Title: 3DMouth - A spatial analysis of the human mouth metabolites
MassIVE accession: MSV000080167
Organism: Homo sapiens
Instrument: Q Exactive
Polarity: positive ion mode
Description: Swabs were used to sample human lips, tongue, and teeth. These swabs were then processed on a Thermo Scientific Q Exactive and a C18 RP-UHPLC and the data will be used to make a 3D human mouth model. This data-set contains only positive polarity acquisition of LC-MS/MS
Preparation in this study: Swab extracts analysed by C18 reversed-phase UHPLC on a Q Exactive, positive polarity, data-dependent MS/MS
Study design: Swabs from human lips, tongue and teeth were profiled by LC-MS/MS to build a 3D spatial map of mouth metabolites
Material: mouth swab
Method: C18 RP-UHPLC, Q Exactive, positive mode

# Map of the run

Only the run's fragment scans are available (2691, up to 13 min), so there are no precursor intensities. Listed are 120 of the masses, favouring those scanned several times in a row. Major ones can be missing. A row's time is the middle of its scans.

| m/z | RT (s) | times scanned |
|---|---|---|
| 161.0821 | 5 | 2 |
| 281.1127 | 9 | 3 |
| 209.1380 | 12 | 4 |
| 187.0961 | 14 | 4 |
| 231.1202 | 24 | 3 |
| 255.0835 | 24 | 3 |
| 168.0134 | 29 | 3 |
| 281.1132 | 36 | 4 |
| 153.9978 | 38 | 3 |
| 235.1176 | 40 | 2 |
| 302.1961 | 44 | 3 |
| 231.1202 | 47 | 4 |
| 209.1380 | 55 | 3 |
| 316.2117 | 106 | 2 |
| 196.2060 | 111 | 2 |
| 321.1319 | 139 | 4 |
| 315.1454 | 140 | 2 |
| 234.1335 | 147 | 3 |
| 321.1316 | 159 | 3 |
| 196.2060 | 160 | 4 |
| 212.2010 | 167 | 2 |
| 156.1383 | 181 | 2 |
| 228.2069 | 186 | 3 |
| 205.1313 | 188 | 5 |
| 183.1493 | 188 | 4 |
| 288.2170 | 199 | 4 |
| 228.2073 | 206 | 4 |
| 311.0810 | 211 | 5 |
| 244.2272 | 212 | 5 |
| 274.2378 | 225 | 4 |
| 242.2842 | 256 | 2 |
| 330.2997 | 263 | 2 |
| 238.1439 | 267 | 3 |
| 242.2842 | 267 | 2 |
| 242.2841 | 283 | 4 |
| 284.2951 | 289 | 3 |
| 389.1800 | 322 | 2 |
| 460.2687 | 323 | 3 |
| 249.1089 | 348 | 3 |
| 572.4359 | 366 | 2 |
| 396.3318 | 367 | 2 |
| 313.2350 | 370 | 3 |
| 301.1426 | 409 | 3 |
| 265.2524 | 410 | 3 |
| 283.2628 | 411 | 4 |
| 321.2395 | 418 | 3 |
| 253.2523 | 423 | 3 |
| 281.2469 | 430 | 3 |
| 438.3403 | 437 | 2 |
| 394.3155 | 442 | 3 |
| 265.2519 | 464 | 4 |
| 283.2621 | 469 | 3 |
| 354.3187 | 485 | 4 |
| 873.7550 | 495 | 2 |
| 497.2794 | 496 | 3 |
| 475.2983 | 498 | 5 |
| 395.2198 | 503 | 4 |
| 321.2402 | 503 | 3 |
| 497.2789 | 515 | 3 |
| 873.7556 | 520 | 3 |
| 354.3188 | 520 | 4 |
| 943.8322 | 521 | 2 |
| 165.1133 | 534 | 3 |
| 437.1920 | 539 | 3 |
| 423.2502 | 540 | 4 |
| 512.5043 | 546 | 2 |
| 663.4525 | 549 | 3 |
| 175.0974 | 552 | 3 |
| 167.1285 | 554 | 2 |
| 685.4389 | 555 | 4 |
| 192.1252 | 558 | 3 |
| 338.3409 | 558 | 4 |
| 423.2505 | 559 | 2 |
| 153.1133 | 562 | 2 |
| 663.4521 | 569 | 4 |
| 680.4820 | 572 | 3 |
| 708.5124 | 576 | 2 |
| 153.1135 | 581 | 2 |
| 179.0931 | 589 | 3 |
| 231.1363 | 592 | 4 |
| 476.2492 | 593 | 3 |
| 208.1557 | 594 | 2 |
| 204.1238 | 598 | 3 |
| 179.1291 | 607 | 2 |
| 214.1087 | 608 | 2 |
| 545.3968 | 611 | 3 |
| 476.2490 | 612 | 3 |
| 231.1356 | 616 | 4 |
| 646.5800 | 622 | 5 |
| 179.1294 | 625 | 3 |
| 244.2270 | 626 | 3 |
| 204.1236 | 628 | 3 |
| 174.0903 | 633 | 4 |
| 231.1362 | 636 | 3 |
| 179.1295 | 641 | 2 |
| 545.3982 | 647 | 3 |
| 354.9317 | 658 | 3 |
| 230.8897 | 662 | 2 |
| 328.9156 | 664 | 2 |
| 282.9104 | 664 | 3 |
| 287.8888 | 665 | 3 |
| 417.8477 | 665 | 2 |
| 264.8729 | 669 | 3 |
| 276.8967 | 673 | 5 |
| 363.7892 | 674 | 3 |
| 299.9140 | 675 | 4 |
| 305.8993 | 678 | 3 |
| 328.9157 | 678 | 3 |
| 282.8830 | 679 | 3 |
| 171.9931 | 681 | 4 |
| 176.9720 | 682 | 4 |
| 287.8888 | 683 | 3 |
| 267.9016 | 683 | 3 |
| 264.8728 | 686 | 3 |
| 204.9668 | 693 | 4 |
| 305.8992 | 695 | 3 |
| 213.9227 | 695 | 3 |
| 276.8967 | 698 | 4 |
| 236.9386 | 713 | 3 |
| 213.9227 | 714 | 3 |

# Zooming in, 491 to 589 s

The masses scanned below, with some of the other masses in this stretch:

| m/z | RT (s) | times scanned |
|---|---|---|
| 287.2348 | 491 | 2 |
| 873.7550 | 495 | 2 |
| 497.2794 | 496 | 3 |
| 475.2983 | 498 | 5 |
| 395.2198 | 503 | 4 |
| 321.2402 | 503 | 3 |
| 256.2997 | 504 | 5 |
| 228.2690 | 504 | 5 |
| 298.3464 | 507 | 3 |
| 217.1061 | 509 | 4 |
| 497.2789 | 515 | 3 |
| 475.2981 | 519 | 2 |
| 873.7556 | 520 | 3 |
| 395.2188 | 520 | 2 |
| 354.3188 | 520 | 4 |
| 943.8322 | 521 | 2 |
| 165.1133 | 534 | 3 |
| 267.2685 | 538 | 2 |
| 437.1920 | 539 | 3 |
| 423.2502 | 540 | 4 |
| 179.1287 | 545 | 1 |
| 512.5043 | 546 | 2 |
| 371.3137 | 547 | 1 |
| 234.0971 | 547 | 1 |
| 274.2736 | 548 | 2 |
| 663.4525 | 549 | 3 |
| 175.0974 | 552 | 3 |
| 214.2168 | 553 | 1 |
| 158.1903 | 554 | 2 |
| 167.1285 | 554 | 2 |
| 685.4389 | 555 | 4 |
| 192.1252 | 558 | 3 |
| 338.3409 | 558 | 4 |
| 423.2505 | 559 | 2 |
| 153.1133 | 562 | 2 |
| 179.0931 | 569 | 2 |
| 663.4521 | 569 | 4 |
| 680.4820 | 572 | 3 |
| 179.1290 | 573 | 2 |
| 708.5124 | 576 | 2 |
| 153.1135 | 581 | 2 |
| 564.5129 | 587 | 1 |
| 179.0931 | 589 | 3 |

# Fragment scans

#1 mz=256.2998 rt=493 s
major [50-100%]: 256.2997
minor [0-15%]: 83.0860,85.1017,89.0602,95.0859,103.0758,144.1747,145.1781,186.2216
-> Peaks explained: 186.2216 C12H28N+, 144.1747 C9H22N+, 85.1017 C6H13+, 83.0860 C6H11+. The ion is C17H38N+. Likely class: Organonitrogen compounds.

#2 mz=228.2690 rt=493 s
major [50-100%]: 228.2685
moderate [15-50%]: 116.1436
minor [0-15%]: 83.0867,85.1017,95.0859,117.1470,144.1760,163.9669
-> The ion is C15H34N+. Likely class: Organonitrogen compounds.

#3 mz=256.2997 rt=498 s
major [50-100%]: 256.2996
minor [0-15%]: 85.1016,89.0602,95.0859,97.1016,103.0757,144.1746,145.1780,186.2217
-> Fragment formulas: 186.2217 C12H28N+, 144.1746 C9H22N+, 97.1016 C7H13+, 85.1016 C6H13+. The ion is C17H38N+. Likely class: Organonitrogen compounds.

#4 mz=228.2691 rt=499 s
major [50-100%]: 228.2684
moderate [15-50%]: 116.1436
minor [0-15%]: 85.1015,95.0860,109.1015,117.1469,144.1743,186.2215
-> The ion is C15H34N+. Likely class: Organonitrogen compounds.

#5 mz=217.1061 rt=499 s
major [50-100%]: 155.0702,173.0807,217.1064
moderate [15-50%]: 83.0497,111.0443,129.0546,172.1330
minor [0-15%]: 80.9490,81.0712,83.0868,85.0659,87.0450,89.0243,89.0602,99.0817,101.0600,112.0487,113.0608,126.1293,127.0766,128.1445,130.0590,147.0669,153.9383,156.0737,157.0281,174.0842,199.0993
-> The ion is C10H17O5+.

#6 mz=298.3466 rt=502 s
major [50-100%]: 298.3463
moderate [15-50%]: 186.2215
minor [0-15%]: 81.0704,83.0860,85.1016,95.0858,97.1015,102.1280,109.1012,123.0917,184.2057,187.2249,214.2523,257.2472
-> Fragments: 186.2215 C12H28N+, 102.1280 C6H16N+. The ion is C20H44N+. Likely class: Organonitrogen compounds.

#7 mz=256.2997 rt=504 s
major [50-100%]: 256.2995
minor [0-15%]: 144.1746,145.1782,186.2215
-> Fragments: 186.2215 C12H28N+, 144.1746 C9H22N+. The ion is C17H38N+. Likely class: Organonitrogen compounds.

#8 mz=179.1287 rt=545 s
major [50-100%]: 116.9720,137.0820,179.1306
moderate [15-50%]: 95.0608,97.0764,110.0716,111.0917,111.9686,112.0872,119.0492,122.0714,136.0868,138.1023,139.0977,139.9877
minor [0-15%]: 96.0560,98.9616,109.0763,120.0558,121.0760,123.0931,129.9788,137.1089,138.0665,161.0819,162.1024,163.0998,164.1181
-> Neutral losses: NH3 to 162.1024, C3H6 to 137.0820. The ion is C9H15N4+. This scan alone may not settle the call.

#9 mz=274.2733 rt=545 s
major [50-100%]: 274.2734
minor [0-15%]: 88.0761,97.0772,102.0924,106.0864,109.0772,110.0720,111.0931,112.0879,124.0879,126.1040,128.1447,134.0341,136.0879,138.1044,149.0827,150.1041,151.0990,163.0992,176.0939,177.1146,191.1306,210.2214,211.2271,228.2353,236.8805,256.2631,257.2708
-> Neutral losses: H2O to 256.2631. Peaks explained: 256.2631 C16H34NO+, 228.2353 C14H30NO+, 210.2214 C14H28N+, 106.0864 C4H12NO2+, 102.0924 C5H12NO+, 88.0761 C4H10NO+. Ion formula probably C16H36NO2+.
Chance of each structure: Palmitic acid, CCCCCCCCCCCCCCCC(=O)O as [M+NH4]+ 0.26; Lauryldiethanolamine, CCCCCCCCCCCCN(CCO)CCO as [M+H]+ 0.10; not listed 0.64

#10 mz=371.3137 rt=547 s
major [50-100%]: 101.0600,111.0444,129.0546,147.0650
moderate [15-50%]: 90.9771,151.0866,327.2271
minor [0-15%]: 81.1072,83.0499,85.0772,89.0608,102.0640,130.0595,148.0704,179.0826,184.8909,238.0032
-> Assigned product ions: 147.0650 C6H11O4+, 129.0546 C6H9O3+. [M+H]+ of C22H42O4; best candidate, uncertain: Di(2-ethylhexyl) adipate, CCCCC(CC)COC(=O)CCCCC(=O)OCC(CC)CCCC. Likely class: Fatty Acyls.
Chance of each structure for C22H42O4 [M+H]+: Di(2-ethylhexyl) adipate, CCCCC(CC)COC(=O)CCCCC(=O)OCC(CC)CCCC 0.69; bis(2,2,4-trimethylpentyl) hexanedioate, CC(C)CC(C)(C)COC(=O)CCCCC(=O)OCC(C)(C)CC(C)C 0.05; Dioctyl adipate, CCCCCCCCOC(=O)CCCCC(=O)OCCCCCCCC 0.04; not listed 0.22

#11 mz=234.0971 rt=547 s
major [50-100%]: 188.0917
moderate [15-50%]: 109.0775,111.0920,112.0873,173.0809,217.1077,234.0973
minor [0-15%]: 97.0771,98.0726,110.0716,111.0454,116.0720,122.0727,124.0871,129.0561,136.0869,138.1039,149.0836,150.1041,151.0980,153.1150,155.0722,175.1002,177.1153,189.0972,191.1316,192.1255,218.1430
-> Neutral losses: CH2O2 to 188.0917. Ranked ion formulas (unconfirmed): C9H16NO6+ 0.63. If right, neutral C9H15NO6, [M+H]+. Under C9H16NO6+: assigned product ions: 188.0917 C8H14NO4+, 173.0809 C8H13O4+, 151.0980 C6H15O4+.

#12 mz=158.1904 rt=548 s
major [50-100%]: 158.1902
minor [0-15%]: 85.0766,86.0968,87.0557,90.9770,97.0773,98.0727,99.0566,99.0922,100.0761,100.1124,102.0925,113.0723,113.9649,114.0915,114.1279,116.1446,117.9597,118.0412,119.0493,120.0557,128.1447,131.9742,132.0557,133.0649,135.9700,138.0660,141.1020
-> Neutral losses: C3H6 to 116.1446. Ion formula probably C10H24N+. The call may need more than this one scan.

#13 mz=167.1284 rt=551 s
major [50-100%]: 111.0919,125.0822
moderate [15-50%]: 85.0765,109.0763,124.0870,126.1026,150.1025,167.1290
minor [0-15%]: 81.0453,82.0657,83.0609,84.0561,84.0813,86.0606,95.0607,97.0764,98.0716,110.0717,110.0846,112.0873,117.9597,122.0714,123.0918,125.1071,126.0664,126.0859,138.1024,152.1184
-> Neutral losses: NH3 to 150.1025, C3H6 to 125.0822. Fragment formulas: 150.1025 C8H12N3+, 126.1026 C6H12N3+, 125.0822 C5H9N4+, 124.0870 C6H10N3+, 111.0919 C6H11N2+, 109.0763 C6H9N2+. C8H15N4+; most likely C8H14N4 as [M+H]+. No structure assigned.

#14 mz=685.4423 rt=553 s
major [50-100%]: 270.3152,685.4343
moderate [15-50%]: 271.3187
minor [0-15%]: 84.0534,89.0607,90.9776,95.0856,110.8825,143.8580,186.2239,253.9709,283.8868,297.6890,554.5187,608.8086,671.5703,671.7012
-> Ion formula probably C42H63NaO4P+. Another ion of the same compound would help confirm this. Some main peaks are unassigned, so the spectrum may be mixed.

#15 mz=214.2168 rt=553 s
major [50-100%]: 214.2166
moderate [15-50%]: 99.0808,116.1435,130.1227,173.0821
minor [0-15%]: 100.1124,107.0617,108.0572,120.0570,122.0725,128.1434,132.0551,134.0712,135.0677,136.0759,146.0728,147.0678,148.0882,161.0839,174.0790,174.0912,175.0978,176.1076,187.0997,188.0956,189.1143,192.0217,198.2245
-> Assigned ions: 130.1227 C7H16NO+, 116.1435 C7H18N+, 99.0808 C6H11O+. C13H28NO+; most likely C13H27NO as [M+H]+. No structure assigned.

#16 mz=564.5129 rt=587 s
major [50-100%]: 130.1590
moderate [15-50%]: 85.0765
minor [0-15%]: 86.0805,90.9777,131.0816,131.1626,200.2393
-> By mass alone: 130.1590 C8H20N+, 85.0765 C4H9N2+. Ranked ion formulas (unconfirmed): C34H66N3O3+ 0.10.

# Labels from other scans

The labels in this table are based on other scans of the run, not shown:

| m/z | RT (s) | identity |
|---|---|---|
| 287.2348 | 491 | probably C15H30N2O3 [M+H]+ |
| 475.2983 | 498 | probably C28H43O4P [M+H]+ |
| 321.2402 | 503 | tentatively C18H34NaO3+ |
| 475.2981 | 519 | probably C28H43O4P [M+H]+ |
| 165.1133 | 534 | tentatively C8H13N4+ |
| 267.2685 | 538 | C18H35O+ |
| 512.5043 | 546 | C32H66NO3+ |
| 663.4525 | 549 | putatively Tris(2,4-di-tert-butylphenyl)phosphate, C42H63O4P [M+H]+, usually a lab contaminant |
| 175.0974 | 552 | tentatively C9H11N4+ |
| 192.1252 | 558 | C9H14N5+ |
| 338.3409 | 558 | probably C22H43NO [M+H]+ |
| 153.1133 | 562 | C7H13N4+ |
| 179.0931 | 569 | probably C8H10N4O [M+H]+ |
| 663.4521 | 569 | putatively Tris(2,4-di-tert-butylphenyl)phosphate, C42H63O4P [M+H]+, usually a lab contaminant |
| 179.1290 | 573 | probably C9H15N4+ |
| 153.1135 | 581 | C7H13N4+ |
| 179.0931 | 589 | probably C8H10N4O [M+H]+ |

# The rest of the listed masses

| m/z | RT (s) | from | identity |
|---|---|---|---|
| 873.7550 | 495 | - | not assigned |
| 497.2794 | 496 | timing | probably [M+Na]+ of the molecule that gives 475.2983 (C28H43O4P) |
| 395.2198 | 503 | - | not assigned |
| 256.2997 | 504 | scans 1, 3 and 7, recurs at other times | C17H38N+ (perhaps background, or a peak's tail) |
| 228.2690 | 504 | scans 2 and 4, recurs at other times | C15H34N+ (perhaps background, or a peak's tail) |
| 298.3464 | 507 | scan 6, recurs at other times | C20H44N+ (perhaps background, or a peak's tail) |
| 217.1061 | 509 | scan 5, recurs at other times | C10H17O5+ (perhaps background, or a peak's tail) |
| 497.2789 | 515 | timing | probably [M+Na]+ of the molecule that gives 475.2981 (C28H43O4P) |
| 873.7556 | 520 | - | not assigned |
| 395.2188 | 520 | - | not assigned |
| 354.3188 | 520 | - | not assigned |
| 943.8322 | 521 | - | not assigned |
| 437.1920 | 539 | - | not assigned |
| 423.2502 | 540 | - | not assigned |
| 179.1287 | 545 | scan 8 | probably C9H15N4+ |
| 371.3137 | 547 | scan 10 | tentatively Di(2-ethylhexyl) adipate, C22H42O4 [M+H]+, usually a lab contaminant |
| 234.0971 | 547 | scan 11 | not assigned |
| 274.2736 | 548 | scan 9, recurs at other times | tentatively C16H36NO2+ (perhaps background, or a peak's tail) |
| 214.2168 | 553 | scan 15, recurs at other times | probably C13H27NO [M+H]+ (perhaps background, or a peak's tail) |
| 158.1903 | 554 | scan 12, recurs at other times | tentatively C10H24N+ (perhaps background, or a peak's tail) |
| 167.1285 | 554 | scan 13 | probably C8H14N4 [M+H]+ |
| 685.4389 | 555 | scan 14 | tentatively C42H63NaO4P+ (the spectrum may be mixed) |
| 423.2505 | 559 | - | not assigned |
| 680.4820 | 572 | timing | probably [M+NH4]+ of the molecule that gives 663.4521 (putatively Tris(2,4-di-tert-butylphenyl)phosphate), usually a lab contaminant |
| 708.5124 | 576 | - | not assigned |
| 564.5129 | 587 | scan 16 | not assigned |

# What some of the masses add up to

- At 498 s, 2 masses probably come from one molecule, C28H43O4P: 475.2983 [M+H]+ and 497.2794 [M+Na]+.
- At 519 s, 2 masses probably come from one molecule, C28H43O4P: 475.2981 [M+H]+ and 497.2789 [M+Na]+.
- At 569 s, 2 masses probably come from one molecule, putatively Tris(2,4-di-tert-butylphenyl)phosphate (C42H63O4P), usually a lab contaminant: 663.4521 [M+H]+ and 680.4820 [M+NH4]+.